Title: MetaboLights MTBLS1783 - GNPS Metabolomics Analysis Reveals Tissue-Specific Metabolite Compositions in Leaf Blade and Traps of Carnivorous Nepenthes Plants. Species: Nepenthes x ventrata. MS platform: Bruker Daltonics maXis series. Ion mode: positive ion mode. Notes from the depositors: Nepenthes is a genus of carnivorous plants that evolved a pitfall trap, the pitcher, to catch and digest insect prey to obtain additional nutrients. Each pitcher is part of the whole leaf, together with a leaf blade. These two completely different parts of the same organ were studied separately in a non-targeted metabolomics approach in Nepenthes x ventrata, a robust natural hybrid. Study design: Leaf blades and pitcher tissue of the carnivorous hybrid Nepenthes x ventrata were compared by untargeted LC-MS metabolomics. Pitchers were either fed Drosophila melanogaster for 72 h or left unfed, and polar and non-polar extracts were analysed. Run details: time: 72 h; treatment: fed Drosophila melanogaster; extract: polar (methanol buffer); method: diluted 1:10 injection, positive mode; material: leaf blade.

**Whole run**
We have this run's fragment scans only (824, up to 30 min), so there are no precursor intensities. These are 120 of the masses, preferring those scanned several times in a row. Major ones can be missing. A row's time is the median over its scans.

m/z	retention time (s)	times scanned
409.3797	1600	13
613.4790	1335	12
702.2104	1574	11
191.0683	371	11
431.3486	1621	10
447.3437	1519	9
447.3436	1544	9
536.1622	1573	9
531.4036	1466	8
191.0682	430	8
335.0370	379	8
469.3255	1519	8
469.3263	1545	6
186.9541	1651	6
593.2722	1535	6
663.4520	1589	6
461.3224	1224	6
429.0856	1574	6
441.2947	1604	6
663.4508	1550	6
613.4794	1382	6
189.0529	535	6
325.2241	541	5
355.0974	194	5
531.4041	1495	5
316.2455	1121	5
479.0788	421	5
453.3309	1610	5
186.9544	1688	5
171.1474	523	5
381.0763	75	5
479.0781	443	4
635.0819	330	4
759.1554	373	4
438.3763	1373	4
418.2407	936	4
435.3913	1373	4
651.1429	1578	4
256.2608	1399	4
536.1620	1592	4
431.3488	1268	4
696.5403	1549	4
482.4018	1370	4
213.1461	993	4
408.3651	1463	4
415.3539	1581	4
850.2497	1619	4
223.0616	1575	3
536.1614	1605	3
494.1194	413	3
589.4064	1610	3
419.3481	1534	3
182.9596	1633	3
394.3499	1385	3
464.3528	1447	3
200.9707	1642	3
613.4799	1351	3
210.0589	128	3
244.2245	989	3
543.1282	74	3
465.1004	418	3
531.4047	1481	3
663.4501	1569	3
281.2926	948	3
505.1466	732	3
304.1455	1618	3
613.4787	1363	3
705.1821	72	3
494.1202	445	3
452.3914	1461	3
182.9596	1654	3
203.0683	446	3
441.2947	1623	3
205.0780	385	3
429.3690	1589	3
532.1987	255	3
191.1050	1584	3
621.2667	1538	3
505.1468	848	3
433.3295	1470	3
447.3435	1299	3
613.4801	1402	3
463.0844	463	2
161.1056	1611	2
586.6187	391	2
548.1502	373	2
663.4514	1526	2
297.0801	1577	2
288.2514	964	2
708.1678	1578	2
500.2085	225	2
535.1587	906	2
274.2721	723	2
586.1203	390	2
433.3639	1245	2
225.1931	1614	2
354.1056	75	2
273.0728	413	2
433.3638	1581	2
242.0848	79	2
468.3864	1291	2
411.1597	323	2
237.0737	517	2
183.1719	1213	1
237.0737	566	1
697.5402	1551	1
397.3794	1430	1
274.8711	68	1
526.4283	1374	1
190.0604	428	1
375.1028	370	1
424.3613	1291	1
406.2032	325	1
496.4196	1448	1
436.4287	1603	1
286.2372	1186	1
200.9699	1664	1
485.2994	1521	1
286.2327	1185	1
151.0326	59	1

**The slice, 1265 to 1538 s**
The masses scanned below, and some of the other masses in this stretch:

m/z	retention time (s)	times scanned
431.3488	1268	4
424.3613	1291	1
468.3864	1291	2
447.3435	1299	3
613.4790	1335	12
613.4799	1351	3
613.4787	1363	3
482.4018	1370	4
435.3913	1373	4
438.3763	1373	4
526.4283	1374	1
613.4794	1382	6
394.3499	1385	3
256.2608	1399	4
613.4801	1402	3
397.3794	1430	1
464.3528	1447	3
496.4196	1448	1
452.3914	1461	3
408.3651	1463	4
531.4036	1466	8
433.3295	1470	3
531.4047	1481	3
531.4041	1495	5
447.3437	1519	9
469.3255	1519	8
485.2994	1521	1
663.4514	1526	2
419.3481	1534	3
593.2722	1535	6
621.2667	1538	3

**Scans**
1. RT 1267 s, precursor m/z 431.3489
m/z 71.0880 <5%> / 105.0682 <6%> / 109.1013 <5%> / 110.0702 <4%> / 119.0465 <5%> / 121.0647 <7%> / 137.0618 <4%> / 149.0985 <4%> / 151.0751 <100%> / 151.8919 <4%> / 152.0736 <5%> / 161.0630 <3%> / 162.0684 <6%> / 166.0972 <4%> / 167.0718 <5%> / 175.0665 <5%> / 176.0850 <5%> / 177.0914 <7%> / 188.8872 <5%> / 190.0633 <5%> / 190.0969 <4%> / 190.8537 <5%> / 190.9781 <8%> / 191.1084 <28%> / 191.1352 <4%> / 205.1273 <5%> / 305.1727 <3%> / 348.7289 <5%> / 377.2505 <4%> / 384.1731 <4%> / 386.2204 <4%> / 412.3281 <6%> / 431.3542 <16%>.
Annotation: Tentative composition C28H47O3+. Estimated probability 0.55.
Peak formulas, by exact mass:
431.3542 precursor
177.0914 C11H13O2+
151.0751 C9H11O2+
121.0647 C8H9O+
109.1013 C8H13+

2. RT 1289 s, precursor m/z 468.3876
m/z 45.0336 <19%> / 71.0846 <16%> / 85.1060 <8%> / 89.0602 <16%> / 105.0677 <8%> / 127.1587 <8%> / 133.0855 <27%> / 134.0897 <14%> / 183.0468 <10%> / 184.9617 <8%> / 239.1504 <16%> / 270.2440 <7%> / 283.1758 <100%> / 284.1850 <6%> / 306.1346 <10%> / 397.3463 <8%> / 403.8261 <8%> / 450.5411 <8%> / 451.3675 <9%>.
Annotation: Ion C24H54NO7+, likely [M+NH4]+ of C24H50O7; structure open. Estimated probability 0.73. Class: Organooxygen compounds.
Candidates for C24H50O7 [M+NH4]+, with the chance of each:
Hexaethylene glycol monododecyl ether, CCCCCCCCCCCCOCCOCCOCCOCCOCCOCCO, p=39%
CC(C)CC(C)CC(CC(C)C)OCCOCCOCCOCCOCCOCCO, p=4%
not listed, p=57%
Peak formulas, by exact mass:
283.1758 C12H27O7+
71.0846 C5H11+
45.0336 C2H5O+

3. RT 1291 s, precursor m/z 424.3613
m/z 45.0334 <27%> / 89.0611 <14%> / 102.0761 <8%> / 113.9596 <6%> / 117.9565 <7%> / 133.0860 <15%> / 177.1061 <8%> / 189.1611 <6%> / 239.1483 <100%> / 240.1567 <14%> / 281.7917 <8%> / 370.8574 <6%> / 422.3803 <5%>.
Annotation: Tentatively Laureth-5, CCCCCCCCCCCCOCCOCCOCCOCCOCCO or a related isomer (C22H46O6, [M+NH4]+). A better scan would help confirm this. Estimated probability 0.69.
Candidates for C22H46O6 [M+NH4]+, with the chance of each:
Laureth-5, CCCCCCCCCCCCOCCOCCOCCOCCOCCO, p=38%
not listed, p=62%
Peak formulas, by exact mass:
239.1483 C10H23O6+
45.0334 C2H5O+

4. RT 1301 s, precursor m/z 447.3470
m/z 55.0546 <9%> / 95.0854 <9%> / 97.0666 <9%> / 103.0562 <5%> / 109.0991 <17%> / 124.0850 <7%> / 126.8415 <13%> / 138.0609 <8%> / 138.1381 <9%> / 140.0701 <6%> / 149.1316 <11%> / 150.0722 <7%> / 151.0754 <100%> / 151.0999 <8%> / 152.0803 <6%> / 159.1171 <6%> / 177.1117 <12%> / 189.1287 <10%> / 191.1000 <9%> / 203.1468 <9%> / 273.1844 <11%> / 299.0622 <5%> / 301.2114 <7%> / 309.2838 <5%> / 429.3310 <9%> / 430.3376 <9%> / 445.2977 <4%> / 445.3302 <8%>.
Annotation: Tentative composition C28H47O4+. Estimated probability 0.55.
Peak formulas, by exact mass:
273.1844 C18H25O2+
159.1171 C12H15+
151.0754 C9H11O2+
149.1316 C11H17+
95.0854 C7H11+
55.0546 C4H7+

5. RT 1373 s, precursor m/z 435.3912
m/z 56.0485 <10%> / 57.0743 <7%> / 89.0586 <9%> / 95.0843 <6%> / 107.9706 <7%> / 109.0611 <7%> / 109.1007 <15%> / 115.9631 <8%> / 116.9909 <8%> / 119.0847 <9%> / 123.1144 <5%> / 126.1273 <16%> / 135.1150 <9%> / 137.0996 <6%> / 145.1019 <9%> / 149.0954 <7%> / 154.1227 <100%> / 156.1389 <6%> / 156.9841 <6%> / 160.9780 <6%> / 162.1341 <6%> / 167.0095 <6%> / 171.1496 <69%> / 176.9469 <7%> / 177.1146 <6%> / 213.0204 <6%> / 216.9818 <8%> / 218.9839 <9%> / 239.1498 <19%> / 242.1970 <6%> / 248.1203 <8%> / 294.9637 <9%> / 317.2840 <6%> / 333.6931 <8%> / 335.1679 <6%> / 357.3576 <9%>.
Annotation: Tentative composition C27H51N2O2+. A better scan would help confirm this. Estimated probability 0.76.
Peak formulas, by exact mass:
317.2840 C22H37O+
171.1496 C9H19N2O+
156.1389 C9H18NO+
154.1227 C9H16NO+
149.0954 C10H13O+
145.1019 C11H13+
126.1273 C8H16N+
119.0847 C9H11+
109.1007 C8H13+
95.0843 C7H11+
56.0485 C3H6N+

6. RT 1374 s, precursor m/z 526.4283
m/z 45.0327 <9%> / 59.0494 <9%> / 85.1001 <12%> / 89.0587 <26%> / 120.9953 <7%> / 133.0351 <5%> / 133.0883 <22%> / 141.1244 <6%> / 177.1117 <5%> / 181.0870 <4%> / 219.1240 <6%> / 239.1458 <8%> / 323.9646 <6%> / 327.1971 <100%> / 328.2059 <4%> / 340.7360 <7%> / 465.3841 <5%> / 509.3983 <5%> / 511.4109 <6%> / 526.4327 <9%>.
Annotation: Composition C27H60NO8+; not identified further. A better scan would help confirm this. Some main peaks are unassigned, so the spectrum may be mixed.

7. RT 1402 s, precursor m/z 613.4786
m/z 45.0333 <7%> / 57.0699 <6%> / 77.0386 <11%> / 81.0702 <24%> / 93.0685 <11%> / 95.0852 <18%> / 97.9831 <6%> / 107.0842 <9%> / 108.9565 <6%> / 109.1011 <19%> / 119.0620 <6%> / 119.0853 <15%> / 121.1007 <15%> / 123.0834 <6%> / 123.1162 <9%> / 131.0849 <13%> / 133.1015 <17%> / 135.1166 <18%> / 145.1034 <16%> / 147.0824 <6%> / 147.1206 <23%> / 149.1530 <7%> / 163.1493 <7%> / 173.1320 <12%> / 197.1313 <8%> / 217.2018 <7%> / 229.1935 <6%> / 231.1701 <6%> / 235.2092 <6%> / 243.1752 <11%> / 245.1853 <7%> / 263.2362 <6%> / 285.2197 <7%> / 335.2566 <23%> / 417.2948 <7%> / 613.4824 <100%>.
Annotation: Tentative composition C39H65O5+.
Peak formulas, by exact mass:
613.4824 precursor
335.2566 C21H35O3+
285.2197 C20H29O+
263.2362 C18H31O+
243.1752 C17H23O+
229.1935 C17H25+
197.1313 C15H17+
173.1320 C13H17+
135.1166 C10H15+
133.1015 C10H13+
131.0849 C10H11+
123.1162 C9H15+
121.1007 C9H13+
119.0853 C9H11+
109.1011 C8H13+
107.0842 C8H11+
95.0852 C7H11+
93.0685 C7H9+
81.0702 C6H9+
77.0386 C6H5+
57.0699 C4H9+
45.0333 C2H5O+

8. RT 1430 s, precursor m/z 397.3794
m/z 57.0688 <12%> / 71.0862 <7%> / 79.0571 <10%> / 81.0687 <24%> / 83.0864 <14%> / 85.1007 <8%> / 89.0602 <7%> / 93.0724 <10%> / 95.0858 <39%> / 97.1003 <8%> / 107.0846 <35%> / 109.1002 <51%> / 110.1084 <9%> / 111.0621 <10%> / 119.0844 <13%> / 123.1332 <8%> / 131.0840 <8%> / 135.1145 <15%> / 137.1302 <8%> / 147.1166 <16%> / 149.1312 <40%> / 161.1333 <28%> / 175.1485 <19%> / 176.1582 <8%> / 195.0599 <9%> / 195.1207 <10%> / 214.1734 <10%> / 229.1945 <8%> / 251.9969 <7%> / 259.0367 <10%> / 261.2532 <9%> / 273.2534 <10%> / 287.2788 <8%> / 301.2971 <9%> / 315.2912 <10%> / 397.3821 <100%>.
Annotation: Tentative composition C29H49+. Estimated probability 0.66.
Peak formulas, by exact mass:
397.3821 precursor
229.1945 C17H25+
175.1485 C13H19+
161.1333 C12H17+
149.1312 C11H17+
147.1166 C11H15+
131.0840 C10H11+
119.0844 C9H11+
109.1002 C8H13+
107.0846 C8H11+
97.1003 C7H13+
95.0858 C7H11+
85.1007 C6H13+
83.0864 C6H11+
81.0687 C6H9+
71.0862 C5H11+
57.0688 C4H9+

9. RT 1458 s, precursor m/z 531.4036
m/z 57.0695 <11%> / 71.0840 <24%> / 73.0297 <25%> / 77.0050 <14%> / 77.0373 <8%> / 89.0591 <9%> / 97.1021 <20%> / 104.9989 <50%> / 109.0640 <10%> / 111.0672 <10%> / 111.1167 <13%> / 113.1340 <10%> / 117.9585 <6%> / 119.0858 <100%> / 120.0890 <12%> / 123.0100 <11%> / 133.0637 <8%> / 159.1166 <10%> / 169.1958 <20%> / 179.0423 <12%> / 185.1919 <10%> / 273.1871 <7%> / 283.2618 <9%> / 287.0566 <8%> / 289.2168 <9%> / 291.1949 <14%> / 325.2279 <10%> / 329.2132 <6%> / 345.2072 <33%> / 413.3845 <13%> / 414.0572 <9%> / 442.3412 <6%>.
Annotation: Tentatively CCCCCCCCCCCCOC(=O)CCSCCC(=O)OCCCCCCC(O)CCCCC or a related isomer (C30H58O5S, [M+H]+). Estimated probability 0.58.
Peak formulas, by exact mass:
345.2072 C18H33O4S+
329.2132 C18H33O3S+
291.1949 C18H27O3+
283.2618 C18H35O2+
273.1871 C15H29O2S+
169.1958 C12H25+
159.1166 C12H15+
133.0637 C9H9O+
123.0100 C3H7O3S+
119.0858 C9H11+
111.1167 C8H15+
109.0640 C7H9O+
97.1021 C7H13+
77.0373 C6H5+
77.0050 C2H5OS+
57.0695 C4H9+

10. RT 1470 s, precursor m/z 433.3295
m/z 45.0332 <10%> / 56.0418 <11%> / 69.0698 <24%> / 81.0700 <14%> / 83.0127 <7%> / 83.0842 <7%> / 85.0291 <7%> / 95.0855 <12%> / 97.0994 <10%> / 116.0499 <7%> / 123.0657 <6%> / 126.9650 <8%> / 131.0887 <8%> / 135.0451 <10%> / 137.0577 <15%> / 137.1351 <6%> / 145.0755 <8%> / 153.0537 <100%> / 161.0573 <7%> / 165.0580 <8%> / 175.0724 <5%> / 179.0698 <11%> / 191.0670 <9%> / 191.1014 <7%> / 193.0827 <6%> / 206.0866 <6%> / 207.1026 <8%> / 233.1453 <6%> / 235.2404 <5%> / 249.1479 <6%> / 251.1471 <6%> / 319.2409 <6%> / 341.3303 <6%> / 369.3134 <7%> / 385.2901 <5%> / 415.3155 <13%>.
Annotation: Composition C27H45O4+; not identified further. A better scan would help confirm this. Estimated probability 0.92.
Peak formulas, by exact mass:
369.3134 C26H41O+ (CH2O2 + H2O lost)
319.2409 C24H31+
249.1479 C15H21O3+
235.2404 C17H31+
207.1026 C12H15O3+
179.0698 C10H11O3+
153.0537 C8H9O3+
123.0657 C4H11O4+
95.0855 C7H11+
85.0291 C4H5O2+
83.0842 C6H11+
83.0127 C4H3O2+
81.0700 C6H9+
69.0698 C5H9+
45.0332 C2H5O+

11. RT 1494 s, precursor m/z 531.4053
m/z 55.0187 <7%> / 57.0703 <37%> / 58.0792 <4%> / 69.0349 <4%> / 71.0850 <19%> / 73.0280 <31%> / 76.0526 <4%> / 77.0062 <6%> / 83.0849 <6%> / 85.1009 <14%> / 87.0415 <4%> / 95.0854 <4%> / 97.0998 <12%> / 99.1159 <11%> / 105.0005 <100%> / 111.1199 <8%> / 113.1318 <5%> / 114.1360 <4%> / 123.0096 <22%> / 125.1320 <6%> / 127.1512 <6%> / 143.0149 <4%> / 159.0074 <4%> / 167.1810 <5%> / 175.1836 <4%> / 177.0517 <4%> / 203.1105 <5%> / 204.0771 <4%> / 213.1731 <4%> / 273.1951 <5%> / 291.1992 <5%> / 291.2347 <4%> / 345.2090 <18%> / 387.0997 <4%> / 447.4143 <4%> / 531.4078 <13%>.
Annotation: Likely CCCCCCCCCCCCOC(=O)CCSCCC(=O)OCCCCCCC(O)CCCCC or a close isomer (C30H58O5S, [M+H]+). Estimated probability 0.82. Class: Carboxylic acids and derivatives.
Peak formulas, by exact mass:
531.4078 precursor
345.2090 C18H33O4S+
291.1992 C15H31O3S+
203.1105 C10H19O2S+
143.0149 C6H7O2S+
125.1320 C9H17+
123.0096 C3H7O3S+
113.1318 C8H17+
105.0005 C3H5O2S+
99.1159 C7H15+
97.0998 C7H13+
85.1009 C6H13+
83.0849 C6H11+
77.0062 C2H5OS+
73.0280 C3H5O2+
71.0850 C5H11+
57.0703 C4H9+
55.0187 C3H3O+

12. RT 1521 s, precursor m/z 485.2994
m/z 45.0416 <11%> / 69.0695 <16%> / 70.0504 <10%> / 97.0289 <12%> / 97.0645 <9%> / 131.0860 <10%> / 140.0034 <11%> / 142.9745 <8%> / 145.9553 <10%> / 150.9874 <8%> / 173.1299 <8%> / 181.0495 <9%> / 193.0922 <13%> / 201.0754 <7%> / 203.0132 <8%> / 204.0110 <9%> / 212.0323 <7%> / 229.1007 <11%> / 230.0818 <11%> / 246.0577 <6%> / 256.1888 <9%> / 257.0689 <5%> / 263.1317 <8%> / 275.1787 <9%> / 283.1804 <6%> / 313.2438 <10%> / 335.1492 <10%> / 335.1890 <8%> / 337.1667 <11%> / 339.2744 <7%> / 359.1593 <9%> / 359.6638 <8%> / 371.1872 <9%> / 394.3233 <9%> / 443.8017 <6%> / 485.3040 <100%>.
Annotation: Tentative composition C28H46KO4+. Another ion of the same compound would help confirm this.

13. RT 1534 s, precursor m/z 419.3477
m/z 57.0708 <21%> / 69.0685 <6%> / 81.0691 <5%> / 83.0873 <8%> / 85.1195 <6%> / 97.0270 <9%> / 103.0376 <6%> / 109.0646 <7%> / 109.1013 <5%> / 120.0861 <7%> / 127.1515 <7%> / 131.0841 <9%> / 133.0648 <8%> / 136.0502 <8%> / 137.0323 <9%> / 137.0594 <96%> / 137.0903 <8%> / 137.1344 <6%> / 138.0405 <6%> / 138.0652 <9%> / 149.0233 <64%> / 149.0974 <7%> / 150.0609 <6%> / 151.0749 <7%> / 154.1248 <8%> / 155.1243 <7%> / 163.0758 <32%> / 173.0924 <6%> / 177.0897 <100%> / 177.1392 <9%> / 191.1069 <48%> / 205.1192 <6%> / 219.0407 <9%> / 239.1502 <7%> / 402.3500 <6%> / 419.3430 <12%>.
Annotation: Ion C27H47O3+, likely [M+H]+ of C27H46O3; structure open. Estimated probability 0.84.
Candidates for C27H46O3 [M+H]+, with the chance of each:
Cc1cc(O)cc2c1OC(C)(CCCC(C)CCCC(C)CCCC(C)CO)CC2, p=10%
not listed, p=90%
Peak formulas, by exact mass:
191.1069 C12H15O2+
177.0897 C11H13O2+
163.0758 C10H11O2+
151.0749 C9H11O2+
137.0594 C8H9O2+
133.0648 C9H9O+
131.0841 C10H11+
109.1013 C8H13+
109.0646 C7H9O+
103.0376 C4H7O3+
97.0270 C5H5O2+
81.0691 C6H9+
69.0685 C5H9+
57.0708 C4H9+

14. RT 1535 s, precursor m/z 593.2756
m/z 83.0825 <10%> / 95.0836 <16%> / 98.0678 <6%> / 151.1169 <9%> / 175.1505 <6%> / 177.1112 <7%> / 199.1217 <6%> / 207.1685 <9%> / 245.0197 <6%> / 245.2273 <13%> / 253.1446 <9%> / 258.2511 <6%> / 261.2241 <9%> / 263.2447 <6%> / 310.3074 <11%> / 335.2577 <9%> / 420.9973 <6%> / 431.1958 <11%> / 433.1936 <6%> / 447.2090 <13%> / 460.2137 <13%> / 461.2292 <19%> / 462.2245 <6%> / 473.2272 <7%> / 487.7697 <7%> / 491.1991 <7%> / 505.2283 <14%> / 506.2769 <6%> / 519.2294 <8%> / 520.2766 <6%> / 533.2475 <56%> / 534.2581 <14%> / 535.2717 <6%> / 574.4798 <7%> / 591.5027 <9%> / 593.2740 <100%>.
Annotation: Tentative composition C35H37N4O5+. A better scan would help confirm this.

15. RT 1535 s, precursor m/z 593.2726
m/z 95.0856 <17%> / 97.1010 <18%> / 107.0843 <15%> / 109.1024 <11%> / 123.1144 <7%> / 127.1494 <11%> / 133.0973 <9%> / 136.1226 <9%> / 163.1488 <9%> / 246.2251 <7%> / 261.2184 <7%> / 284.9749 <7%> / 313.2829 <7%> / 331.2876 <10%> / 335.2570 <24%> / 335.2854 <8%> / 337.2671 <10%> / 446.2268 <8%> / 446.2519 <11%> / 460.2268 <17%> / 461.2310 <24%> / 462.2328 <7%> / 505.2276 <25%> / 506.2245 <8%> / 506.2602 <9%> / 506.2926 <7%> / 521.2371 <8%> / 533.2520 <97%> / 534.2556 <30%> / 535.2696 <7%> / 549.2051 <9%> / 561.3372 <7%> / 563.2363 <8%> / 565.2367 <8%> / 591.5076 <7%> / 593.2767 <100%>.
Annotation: Tentative composition C35H37N4O5+. A better scan would help confirm this. Estimated probability 0.77.
Peak formulas, by exact mass:
593.2767 precursor
535.2696 C33H35N4O3+ (C2H2O2 lost)
533.2520 C33H33N4O3+ (C2H4O2 lost)
505.2276 C33H31NO4+•
460.2268 C32H30NO2+
163.1488 C12H19+
133.0973 C5H13N2O2+
107.0843 C8H11+
97.1010 C7H13+
95.0856 C7H11+

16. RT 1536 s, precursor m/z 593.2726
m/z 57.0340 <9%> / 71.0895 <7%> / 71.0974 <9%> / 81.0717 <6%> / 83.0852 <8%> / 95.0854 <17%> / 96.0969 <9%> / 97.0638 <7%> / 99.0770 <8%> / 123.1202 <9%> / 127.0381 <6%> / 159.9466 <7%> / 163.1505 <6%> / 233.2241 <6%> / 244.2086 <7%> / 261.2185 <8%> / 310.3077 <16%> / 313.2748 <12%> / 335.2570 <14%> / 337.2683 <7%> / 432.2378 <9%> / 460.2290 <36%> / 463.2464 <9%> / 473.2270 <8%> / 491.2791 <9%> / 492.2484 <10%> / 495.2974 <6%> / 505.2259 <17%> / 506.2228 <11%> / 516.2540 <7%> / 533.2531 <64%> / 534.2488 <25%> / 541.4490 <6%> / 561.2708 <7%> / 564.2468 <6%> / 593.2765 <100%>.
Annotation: Tentative composition C35H37N4O5+. A better scan would help confirm this. Estimated probability 0.76.
Peak formulas, by exact mass:
593.2765 precursor
564.2468 C34H34N3O5+ (CH3N lost)
534.2488 C34H34N2O4+•
533.2531 C33H33N4O3+ (C2H4O2 lost)
505.2259 C31H29N4O3+ (C4H8O2 lost)
491.2791 C32H35N4O+
473.2270 C28H31N3O4+•
460.2290 C32H30NO2+
127.0381 C6H7O3+
97.0638 C6H9O+
95.0854 C7H11+
83.0852 C6H11+
57.0340 C3H5O+

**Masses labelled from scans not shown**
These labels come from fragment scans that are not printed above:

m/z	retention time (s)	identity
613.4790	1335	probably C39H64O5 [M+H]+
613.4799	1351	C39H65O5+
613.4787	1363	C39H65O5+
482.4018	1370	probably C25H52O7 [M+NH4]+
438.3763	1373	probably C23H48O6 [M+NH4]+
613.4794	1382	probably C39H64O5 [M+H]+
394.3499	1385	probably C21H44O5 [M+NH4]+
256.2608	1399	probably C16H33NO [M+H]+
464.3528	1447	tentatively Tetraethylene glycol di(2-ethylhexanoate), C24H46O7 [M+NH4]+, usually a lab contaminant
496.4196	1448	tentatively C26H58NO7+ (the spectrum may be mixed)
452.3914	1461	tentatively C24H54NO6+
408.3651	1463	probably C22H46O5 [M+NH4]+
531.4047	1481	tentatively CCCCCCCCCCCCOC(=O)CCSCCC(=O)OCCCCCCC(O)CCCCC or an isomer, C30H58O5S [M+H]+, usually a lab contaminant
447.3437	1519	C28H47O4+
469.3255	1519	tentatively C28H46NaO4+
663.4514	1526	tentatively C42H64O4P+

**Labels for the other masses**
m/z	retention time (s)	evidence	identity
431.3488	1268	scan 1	tentatively C28H47O3+
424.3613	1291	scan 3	tentatively Laureth-5 or an isomer, C22H46O6 [M+NH4]+, usually a lab contaminant
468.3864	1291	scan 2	probably C24H50O7 [M+NH4]+
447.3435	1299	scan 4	tentatively C28H47O4+
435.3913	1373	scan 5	tentatively C27H51N2O2+
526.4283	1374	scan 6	probably C27H60NO8+ (the spectrum may be mixed)
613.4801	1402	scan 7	tentatively C39H65O5+
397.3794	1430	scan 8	tentatively C29H49+
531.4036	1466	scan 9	tentatively CCCCCCCCCCCCOC(=O)CCSCCC(=O)OCCCCCCC(O)CCCCC or an isomer, C30H58O5S [M+H]+, usually a lab contaminant
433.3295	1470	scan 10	probably C27H45O4+
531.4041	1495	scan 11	likely CCCCCCCCCCCCOC(=O)CCSCCC(=O)OCCCCCCC(O)CCCCC or an isomer, C30H58O5S [M+H]+, usually a lab contaminant
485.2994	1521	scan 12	tentatively C28H46KO4+
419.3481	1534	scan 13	probably C27H46O3 [M+H]+
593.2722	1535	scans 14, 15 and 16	tentatively C35H37N4O5+
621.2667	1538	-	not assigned